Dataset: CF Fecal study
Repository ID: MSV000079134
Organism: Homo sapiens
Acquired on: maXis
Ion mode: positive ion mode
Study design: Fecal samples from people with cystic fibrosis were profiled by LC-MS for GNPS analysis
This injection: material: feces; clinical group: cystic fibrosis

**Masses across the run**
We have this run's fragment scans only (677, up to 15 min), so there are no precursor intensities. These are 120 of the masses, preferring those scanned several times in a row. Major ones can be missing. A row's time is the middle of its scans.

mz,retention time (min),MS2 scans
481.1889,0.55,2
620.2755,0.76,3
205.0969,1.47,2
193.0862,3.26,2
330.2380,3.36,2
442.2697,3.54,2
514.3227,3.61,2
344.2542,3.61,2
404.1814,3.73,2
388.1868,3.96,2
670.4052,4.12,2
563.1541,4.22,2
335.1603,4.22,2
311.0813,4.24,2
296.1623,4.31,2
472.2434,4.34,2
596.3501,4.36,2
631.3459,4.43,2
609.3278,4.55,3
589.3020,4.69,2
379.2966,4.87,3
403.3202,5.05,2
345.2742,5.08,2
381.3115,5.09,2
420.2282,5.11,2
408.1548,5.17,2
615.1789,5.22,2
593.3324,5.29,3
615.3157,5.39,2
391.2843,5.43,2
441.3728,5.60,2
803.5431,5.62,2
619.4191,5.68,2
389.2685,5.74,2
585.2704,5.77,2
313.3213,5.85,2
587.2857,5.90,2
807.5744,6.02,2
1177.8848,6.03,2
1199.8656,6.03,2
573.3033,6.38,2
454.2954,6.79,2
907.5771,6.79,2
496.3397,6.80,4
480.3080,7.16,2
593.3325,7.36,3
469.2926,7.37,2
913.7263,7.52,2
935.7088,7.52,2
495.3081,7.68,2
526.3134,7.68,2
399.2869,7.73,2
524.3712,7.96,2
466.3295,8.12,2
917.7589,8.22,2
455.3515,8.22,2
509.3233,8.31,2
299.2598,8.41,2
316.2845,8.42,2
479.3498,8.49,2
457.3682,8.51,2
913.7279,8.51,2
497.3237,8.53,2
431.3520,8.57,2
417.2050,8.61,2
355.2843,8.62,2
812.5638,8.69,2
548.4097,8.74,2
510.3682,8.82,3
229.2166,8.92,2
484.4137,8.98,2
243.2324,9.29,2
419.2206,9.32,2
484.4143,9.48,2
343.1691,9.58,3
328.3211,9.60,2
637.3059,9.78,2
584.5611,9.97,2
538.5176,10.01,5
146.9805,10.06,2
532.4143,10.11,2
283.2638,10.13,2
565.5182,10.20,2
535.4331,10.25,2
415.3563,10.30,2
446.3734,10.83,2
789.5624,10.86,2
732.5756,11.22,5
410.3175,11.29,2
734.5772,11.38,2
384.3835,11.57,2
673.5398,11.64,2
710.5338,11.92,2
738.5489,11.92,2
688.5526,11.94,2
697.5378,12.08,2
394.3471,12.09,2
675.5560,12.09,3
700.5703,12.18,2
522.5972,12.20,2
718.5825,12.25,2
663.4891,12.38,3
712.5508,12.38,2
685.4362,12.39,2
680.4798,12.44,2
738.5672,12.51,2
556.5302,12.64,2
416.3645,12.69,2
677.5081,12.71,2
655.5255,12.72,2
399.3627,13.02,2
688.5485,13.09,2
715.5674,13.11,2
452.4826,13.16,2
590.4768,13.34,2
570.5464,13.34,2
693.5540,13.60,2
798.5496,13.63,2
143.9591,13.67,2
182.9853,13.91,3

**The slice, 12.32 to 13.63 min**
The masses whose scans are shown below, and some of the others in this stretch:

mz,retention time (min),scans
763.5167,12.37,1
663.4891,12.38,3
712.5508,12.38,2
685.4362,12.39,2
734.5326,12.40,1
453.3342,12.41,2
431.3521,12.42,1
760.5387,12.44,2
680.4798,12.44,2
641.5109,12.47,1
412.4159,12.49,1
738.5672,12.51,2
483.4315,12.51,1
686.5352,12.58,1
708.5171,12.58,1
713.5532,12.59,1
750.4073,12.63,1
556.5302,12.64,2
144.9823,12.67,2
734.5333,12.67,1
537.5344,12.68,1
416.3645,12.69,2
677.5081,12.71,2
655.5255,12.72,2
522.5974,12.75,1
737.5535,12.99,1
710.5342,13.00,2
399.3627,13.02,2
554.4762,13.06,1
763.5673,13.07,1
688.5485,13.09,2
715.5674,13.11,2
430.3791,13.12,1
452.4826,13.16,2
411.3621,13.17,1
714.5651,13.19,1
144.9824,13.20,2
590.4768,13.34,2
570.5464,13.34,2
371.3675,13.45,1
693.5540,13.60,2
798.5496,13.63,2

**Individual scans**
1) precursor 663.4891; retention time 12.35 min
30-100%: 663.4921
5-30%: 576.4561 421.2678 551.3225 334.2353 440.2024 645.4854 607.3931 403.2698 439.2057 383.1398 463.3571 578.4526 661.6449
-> The ion is C36H68N2NaO7+. This scan alone may not settle the call.

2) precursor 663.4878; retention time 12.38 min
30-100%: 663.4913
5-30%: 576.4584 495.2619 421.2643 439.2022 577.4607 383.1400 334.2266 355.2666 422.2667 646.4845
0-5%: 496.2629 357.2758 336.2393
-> Likely formula C36H68N2O7 ([M+Na]+, ion C36H68N2NaO7+).

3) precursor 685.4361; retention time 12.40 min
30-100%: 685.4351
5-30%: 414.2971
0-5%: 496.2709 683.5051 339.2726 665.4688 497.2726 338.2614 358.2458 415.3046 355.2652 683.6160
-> Tentative composition C42H63NaO4P+. This ion alone may not settle the call.

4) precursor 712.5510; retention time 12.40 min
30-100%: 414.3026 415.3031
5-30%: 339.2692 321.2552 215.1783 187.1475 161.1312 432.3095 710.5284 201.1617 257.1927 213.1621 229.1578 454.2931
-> The ion is C44H74NO6+.

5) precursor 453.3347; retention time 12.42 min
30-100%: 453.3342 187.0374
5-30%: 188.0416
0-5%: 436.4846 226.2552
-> The ion is C28H46NaO3+. This ion alone may not settle the call. Confidence 0.92.
Peak assignments:
187.0374: C9H8NaO3+
453.3342: precursor

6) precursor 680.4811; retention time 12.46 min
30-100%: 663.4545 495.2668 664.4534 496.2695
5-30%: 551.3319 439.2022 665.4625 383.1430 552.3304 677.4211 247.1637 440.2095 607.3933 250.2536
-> Likely Tris(2,4-di-tert-butylphenyl)phosphate, CC(C)(C)c1ccc(OP(=O)(Oc2ccc(C(C)(C)C)cc2C(C)(C)C)Oc2ccc(C(C)(C)C)cc2C(C)(C)C)c(C(C)(C)C)c1 (C42H63O4P, [M+NH4]+). Confidence 0.77.
Peak assignments:
250.2536: C17H32N+
439.2022: C26H32O4P+
495.2668: C30H40O4P+
607.3933: C38H56O4P+ (C4H11N lost)
663.4545: C42H64O4P+ (NH3 lost)
Chance of each structure for C42H63O4P [M+NH4]+:
Tris(2,4-di-tert-butylphenyl)phosphate, CC(C)(C)c1ccc(OP(=O)(Oc2ccc(C(C)(C)C)cc2C(C)(C)C)Oc2ccc(C(C)(C)C)cc2C(C)(C)C)c(C(C)(C)C)c1, p=77%
other, p=23%

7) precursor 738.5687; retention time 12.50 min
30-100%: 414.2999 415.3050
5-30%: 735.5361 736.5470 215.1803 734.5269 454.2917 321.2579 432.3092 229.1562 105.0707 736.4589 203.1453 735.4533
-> Tentative composition C46H76NO6+. Confidence 0.84.
Peak assignments:
105.0707: C8H9+
215.1803: C16H23+
321.2579: C24H33+
414.2999: C26H40NO3+
432.3092: C26H42NO4+
Chance of each structure for C46H75NO6 [M+H]+:
CCC=CCC=CCC=CCCCCCCCCCC(=O)OC1CCC2(C)C(CCC3C2CC(O)C2(C)C(C(C)CCC(=O)NCC(=O)O)CCC32)C1, p=40%
other, p=60%

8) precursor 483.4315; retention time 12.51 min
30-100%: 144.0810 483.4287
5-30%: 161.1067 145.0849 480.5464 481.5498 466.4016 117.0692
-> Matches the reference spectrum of Tryptamide 482.4. Formula C32H54N2O, ion [M+H]+, structure CCCCCCCCCCCCCCCCCCCCCC(=O)NCCc1c[nH]c2ccccc12. The spectrum does not place double bonds or branches.
Peak assignments:
117.0692: C9H9+
144.0810: C10H10N+
161.1067: C10H13N2+
466.4016: C32H52NO+ (NH3 lost)
483.4287: precursor

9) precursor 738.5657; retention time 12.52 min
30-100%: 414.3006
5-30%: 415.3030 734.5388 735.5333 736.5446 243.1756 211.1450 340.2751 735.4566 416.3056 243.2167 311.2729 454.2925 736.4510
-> Likely formula C46H75NO6 ([M+H]+, ion C46H76NO6+). Confidence 0.80.
Peak assignments:
311.2729: C23H35+
414.3006: C26H40NO3+
454.2925: C28H40NO4+
Chance of each structure for C46H75NO6 [M+H]+:
CCC=CCC=CCC=CCCCCCCCCCC(=O)OC1CCC2(C)C(CCC3C2CC(O)C2(C)C(C(C)CCC(=O)NCC(=O)O)CCC32)C1, p=40%
other, p=60%

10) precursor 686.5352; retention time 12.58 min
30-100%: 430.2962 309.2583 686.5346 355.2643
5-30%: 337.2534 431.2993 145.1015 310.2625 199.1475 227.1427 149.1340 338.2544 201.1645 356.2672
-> Likely formula C42H71NO6 ([M+H]+, ion C42H72NO6+). Confidence 0.95. Likely class: Steroids and steroid derivatives.
Peak assignments:
145.1015: C11H13+
199.1475: C15H19+
201.1645: C15H21+
227.1427: C16H19O+
309.2583: C23H33+
337.2534: C24H33O+
355.2643: C24H35O2+
430.2962: C26H40NO4+
686.5346: precursor
Chance of each structure for C42H71NO6 [M+H]+:
CCCCCCCCCCCCCCCC(=O)OC1CCC2(C)C(CCC3C2CC(=O)C2(C)C(C(C)CCC(=O)NCC(=O)O)CCC32)C1 (in silico), p=18%
other, p=82%

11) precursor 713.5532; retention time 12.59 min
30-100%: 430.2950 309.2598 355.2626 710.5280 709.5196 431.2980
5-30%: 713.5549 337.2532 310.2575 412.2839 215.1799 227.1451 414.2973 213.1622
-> Not annotated.

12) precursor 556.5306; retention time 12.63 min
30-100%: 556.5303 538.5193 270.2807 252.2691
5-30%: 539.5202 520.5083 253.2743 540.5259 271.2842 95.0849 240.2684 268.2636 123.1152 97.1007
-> Likely formula C34H69NO4 ([M+H]+, ion C34H70NO4+). This scan alone may not settle the call. Confidence 0.88.
Peak assignments:
95.0849: C7H11+
97.1007: C7H13+
240.2684: C16H34N+
252.2691: C17H34N+
268.2636: C17H34NO+
520.5083: C34H66NO2+ (2 H2O lost)
538.5193: C34H68NO3+ (H2O lost)
556.5303: precursor

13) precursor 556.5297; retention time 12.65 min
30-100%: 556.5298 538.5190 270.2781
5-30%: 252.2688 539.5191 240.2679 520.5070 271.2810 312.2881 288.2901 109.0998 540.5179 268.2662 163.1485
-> Likely formula C34H69NO4 ([M+H]+, ion C34H70NO4+). Confidence 0.98.
Peak assignments:
163.1485: C12H19+
240.2679: C16H34N+
252.2688: C17H34N+
270.2781: C17H36NO+
288.2901: C17H38NO2+
312.2881: C19H38NO2+
520.5070: C34H66NO2+ (2 H2O lost)
538.5190: C34H68NO3+ (H2O lost)
556.5298: precursor

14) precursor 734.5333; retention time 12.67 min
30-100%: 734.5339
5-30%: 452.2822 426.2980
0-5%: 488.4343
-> Tentative composition C44H73NNaO6+. This ion alone may not settle the call.

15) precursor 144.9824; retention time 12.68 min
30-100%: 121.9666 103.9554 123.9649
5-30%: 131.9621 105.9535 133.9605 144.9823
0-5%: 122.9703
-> Likely inorganic or metal-containing ion. Confidence 0.80.

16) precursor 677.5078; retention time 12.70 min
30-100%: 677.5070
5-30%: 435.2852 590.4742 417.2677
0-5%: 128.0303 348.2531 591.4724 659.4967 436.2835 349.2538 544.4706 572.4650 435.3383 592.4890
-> Likely formula C37H70N2O7 ([M+Na]+, ion C37H70N2NaO7+). Confidence 0.98. Likely class: Carboxylic acids and derivatives.
Peak assignments:
348.2531: C21H34NO3+
349.2538: C25H33O+
590.4742: C34H65NNaO5+ (C3H5NO2 lost)
592.4890: C34H67NNaO5+ (C3H3NO2 lost)
659.4967: C37H68N2NaO6+ (H2O lost)
677.5070: precursor
Chance of each structure for C37H70N2O7 [M+Na]+:
CC(C)CCCCCCCCCCCC(=O)OC(CCCCCCCCCCCC(C)C)CC(=O)NCC(=O)NC(CO)C(=O)O, p=48%
NAGlySer 15:0/17:0, CCCCCCCCCCCCCCC(=O)OC(CCCCCCCC)CCCCCCCC(=O)NCC(=O)NC(CO)C(=O)O, p=7%
CCCC(C)CCCCCCCCCC(CC(=O)NCC(=O)NC(CO)C(=O)O)OC(=O)CCCCCCCCCCCC(C)C, p=5%
other, p=40%

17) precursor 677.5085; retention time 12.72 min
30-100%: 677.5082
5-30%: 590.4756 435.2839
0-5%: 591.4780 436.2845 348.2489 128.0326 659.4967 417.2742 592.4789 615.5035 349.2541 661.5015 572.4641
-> Likely formula C37H70N2O7 ([M+Na]+, ion C37H70N2NaO7+). Confidence 0.97.
Peak assignments:
128.0326: C3H7NNaO3+
348.2489: C19H35NNaO3+
417.2742: C22H38N2NaO4+
435.2839: C22H40N2NaO5+
615.5035: C36H68N2NaO4+ (CH2O3 lost)
659.4967: C37H68N2NaO6+ (H2O lost)
677.5082: precursor
Chance of each structure for C37H70N2O7 [M+Na]+:
CC(C)CCCCCCCCCCCC(=O)OC(CCCCCCCCCCCC(C)C)CC(=O)NCC(=O)NC(CO)C(=O)O, p=48%
NAGlySer 15:0/17:0, CCCCCCCCCCCCCCC(=O)OC(CCCCCCCC)CCCCCCCC(=O)NCC(=O)NC(CO)C(=O)O, p=7%
CCCC(C)CCCCCCCCCC(CC(=O)NCC(=O)NC(CO)C(=O)O)OC(=O)CCCCCCCCCCCC(C)C, p=5%
other, p=40%

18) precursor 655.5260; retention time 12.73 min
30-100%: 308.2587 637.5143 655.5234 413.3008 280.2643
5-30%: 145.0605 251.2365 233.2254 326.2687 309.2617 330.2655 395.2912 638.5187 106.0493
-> Comes out with scan 16, and together they fit one molecule, C37H70N2O7, as [M+Na]+ there and [M+H]+ here. That would make the ion C37H71N2O7+.
Peak assignments:
106.0493: C3H8NO3+
145.0605: C5H9N2O3+
233.2254: C17H29+
251.2365: C17H31O+
280.2643: C18H34NO+
308.2587: C19H34NO2+
326.2687: C19H36NO3+
330.2655: C18H36NO4+
395.2912: C22H39N2O4+
413.3008: C22H41N2O5+
637.5143: C37H69N2O6+ (H2O lost)
655.5234: precursor
Chance of each structure for C37H70N2O7 [M+H]+:
CC(C)CCCCCCCCCCCC(=O)OC(CCCCCCCCCCCC(C)C)CC(=O)NCC(=O)NC(CO)C(=O)O, p=49%
NAGlySer 15:0/17:0, CCCCCCCCCCCCCCC(=O)OC(CCCCCCCC)CCCCCCCC(=O)NCC(=O)NC(CO)C(=O)O, p=5%
other, p=46%

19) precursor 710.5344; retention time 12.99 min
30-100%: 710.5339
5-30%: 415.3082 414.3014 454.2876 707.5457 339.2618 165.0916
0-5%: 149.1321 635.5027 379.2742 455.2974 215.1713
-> [M+H]+ of C44H71NO6; a weak lead is CCC=CCC=CCC=CCCCCCCCC(=O)OC1CCC2(C)C(CCC3C2CC(O)C2(C)C(C(C)CCC(=O)NCC(=O)O)CCC32)C1 or something close to it. Confidence 0.59.
Peak assignments:
149.1321: C11H17+
165.0916: C10H13O2+
414.3014: C26H40NO3+
415.3082: C26H41NO3+•
635.5027: C42H67O4+ (C2H5NO2 lost)
710.5339: precursor

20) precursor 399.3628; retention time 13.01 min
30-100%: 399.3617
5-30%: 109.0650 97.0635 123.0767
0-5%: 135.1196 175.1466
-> Likely formula C28H46O ([M+H]+, ion C28H47O+).

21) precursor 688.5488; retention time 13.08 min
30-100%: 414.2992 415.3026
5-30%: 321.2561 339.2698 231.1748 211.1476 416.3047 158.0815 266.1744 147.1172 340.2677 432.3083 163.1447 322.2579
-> [M+H]+ of C42H73NO6; a weak lead is CCCCCCCCCCCCCCCC(=O)OC1CCC2(C)C(CCC3C2CC(O)C2(C)C(C(C)CCC(=O)NCC(=O)O)CCC32)C1 or something close to it. Confidence 0.52.
Peak assignments:
147.1172: C11H15+
158.0815: C7H12NO3+
211.1476: C16H19+
231.1748: C16H23O+
266.1744: C15H24NO3+
321.2561: C24H33+
339.2698: C24H35O+
414.2992: C26H40NO3+
432.3083: C26H42NO4+
Chance of each structure for C42H73NO6 [M+H]+:
CCCCCCCCCCCCCCCC(=O)OC1CCC2(C)C(CCC3C2CC(O)C2(C)C(C(C)CCC(=O)NCC(=O)O)CCC32)C1, p=24%
CCCCCCCCCCCCCCCC(=O)OC1CC2C(CCC3CC(O)CCC32C)C2CCC(C(C)CCC(=O)NCC(=O)O)C12C (in silico), p=7%
CCCCCCCCCCCCCCCC(=O)OC1CC2CC(O)CCC2(C)C2CCC3(C)C(C(C)CCC(=O)NCC(=O)O)CCC3C12 (in silico), p=3%
other, p=66%

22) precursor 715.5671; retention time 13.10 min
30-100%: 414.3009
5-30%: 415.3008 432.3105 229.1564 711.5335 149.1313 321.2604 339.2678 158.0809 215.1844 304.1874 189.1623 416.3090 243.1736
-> Tentative composition C44H76NO6+. The selected precursor is its M+1 isotope peak. Confidence 0.64.

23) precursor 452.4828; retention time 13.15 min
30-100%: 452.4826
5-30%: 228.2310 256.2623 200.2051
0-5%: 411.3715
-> [M+H]+ of C30H61NO; a weak lead is N-hexadecyltetradecanamide, CCCCCCCCCCCCCCCCNC(=O)CCCCCCCCCCCCC or something close to it. Confidence 0.51.
Peak assignments:
228.2310: C14H30NO+
256.2623: C16H34NO+
452.4826: precursor
Chance of each structure for C30H61NO [M+H]+:
N-hexadecyltetradecanamide, CCCCCCCCCCCCCCCCNC(=O)CCCCCCCCCCCCC, p=33%
N-octadecyldodecanamide, CCCCCCCCCCCCCCCCCCNC(=O)CCCCCCCCCCC, p=29%
N-tetradecylhexadecanamide, CCCCCCCCCCCCCCCC(=O)NCCCCCCCCCCCCCC, p=23%
other, p=15%

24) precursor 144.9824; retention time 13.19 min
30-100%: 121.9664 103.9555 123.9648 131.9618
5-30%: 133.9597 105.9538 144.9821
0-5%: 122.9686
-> Likely inorganic or metal-containing ion. Confidence 0.80.

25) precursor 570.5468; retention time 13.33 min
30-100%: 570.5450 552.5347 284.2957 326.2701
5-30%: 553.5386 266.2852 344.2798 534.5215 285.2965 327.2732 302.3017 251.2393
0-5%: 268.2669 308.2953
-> Likely formula C35H71NO4 ([M+H]+, ion C35H72NO4+). Confidence 0.97.
Peak assignments:
266.2852: C18H36N+
284.2957: C18H38NO+
308.2953: C20H38NO+
344.2798: C19H38NO4+
534.5215: C35H68NO2+ (2 H2O lost)
552.5347: C35H70NO3+ (H2O lost)
570.5450: precursor

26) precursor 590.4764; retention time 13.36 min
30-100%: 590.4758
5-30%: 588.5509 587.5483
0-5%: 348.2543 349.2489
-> Tentative composition C34H65NNaO5+.

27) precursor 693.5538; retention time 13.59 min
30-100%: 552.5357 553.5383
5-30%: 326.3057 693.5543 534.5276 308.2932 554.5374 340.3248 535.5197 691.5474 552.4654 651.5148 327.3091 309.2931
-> [M+H]+ of PE-Cer 35:0;O3, C37H77N2O7P. Confidence 0.91.
Peak assignments:
308.2932: C20H38NO+
326.3057: C20H40NO2+
535.5197: C34H67N2O2+
552.5357: C35H70NO3+

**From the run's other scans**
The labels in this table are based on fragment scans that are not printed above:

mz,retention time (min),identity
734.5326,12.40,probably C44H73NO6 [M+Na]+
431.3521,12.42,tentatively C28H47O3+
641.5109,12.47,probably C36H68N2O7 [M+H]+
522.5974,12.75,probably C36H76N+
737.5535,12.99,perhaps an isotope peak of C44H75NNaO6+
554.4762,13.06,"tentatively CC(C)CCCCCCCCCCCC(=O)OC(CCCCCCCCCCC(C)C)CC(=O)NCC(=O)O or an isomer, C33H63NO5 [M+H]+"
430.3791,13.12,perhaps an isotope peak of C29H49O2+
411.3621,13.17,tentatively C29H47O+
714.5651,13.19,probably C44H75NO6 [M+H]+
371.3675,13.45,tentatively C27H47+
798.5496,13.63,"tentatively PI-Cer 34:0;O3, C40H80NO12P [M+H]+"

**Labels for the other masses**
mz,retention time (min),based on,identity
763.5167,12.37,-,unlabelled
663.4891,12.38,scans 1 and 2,probably C36H68N2O7 [M+Na]+
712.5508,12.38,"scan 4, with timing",probably [M+H]+ of the molecule that gives 734.5326 (C44H73NO6)
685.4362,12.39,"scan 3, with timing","probably [M+Na]+ of the molecule that gives 680.4798 (likely Tris(2,4-di-tert-butylphenyl)phosphate), usually a lab contaminant"
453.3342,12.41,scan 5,probably C28H46NaO3+
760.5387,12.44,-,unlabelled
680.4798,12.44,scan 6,"likely Tris(2,4-di-tert-butylphenyl)phosphate, C42H63O4P [M+NH4]+, usually a lab contaminant"
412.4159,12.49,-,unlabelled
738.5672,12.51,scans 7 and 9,probably C46H75NO6 [M+H]+
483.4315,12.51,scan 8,"putatively Tryptamide 482.4 or an isomer, C32H54N2O [M+H]+"
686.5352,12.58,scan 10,probably C42H71NO6 [M+H]+
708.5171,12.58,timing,probably [M+Na]+ of the molecule that gives 686.5352 (C42H71NO6)
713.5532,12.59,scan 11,unlabelled
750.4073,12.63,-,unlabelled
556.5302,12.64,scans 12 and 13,probably C34H69NO4 [M+H]+
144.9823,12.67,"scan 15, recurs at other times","probably an inorganic or metal-containing ion (perhaps background, or a peak's tail)"
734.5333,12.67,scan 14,tentatively C44H73NNaO6+
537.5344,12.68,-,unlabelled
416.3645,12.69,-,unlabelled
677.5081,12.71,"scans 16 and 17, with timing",probably [M+Na]+ of the molecule that gives 655.5255 (C37H70N2O7)
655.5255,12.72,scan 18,probably C37H70N2O7 [M+H]+
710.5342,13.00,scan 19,"tentatively CCC=CCC=CCC=CCCCCCCCC(=O)OC1CCC2(C)C(CCC3C2CC(O)C2(C)C(C(C)CCC(=O)NCC(=O)O)CCC32)C1 or an isomer, C44H71NO6 [M+H]+"
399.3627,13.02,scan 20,probably C28H46O [M+H]+
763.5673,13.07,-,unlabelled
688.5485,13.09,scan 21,"tentatively CCCCCCCCCCCCCCCC(=O)OC1CCC2(C)C(CCC3C2CC(O)C2(C)C(C(C)CCC(=O)NCC(=O)O)CCC32)C1 or an isomer, C42H73NO6 [M+H]+"
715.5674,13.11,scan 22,perhaps an isotope peak of C44H76NO6+
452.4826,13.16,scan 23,"tentatively N-hexadecyltetradecanamide or an isomer, C30H61NO [M+H]+"
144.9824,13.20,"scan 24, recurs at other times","probably an inorganic or metal-containing ion (perhaps background, or a peak's tail)"
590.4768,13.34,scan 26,tentatively C34H65NNaO5+
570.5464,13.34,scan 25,probably C35H71NO4 [M+H]+
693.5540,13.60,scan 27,"PE-Cer 35:0;O3, C37H77N2O7P [M+H]+"

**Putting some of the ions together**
- At 12.40 min, 2 masses probably come from one molecule, C44H73NO6: 734.5326 [M+Na]+ and 712.5508 [M+H]+.
- At 12.44 min, 2 masses probably come from one molecule, likely Tris(2,4-di-tert-butylphenyl)phosphate (C42H63O4P), usually a lab contaminant: 680.4798 [M+NH4]+ and 685.4362 [M+Na]+.
- At 12.58 min, 2 masses probably come from one molecule, C42H71NO6: 686.5352 [M+H]+ and 708.5171 [M+Na]+.
- At 12.72 min, 2 masses probably come from one molecule, C37H70N2O7: 655.5255 [M+H]+ and 677.5081 [M+Na]+.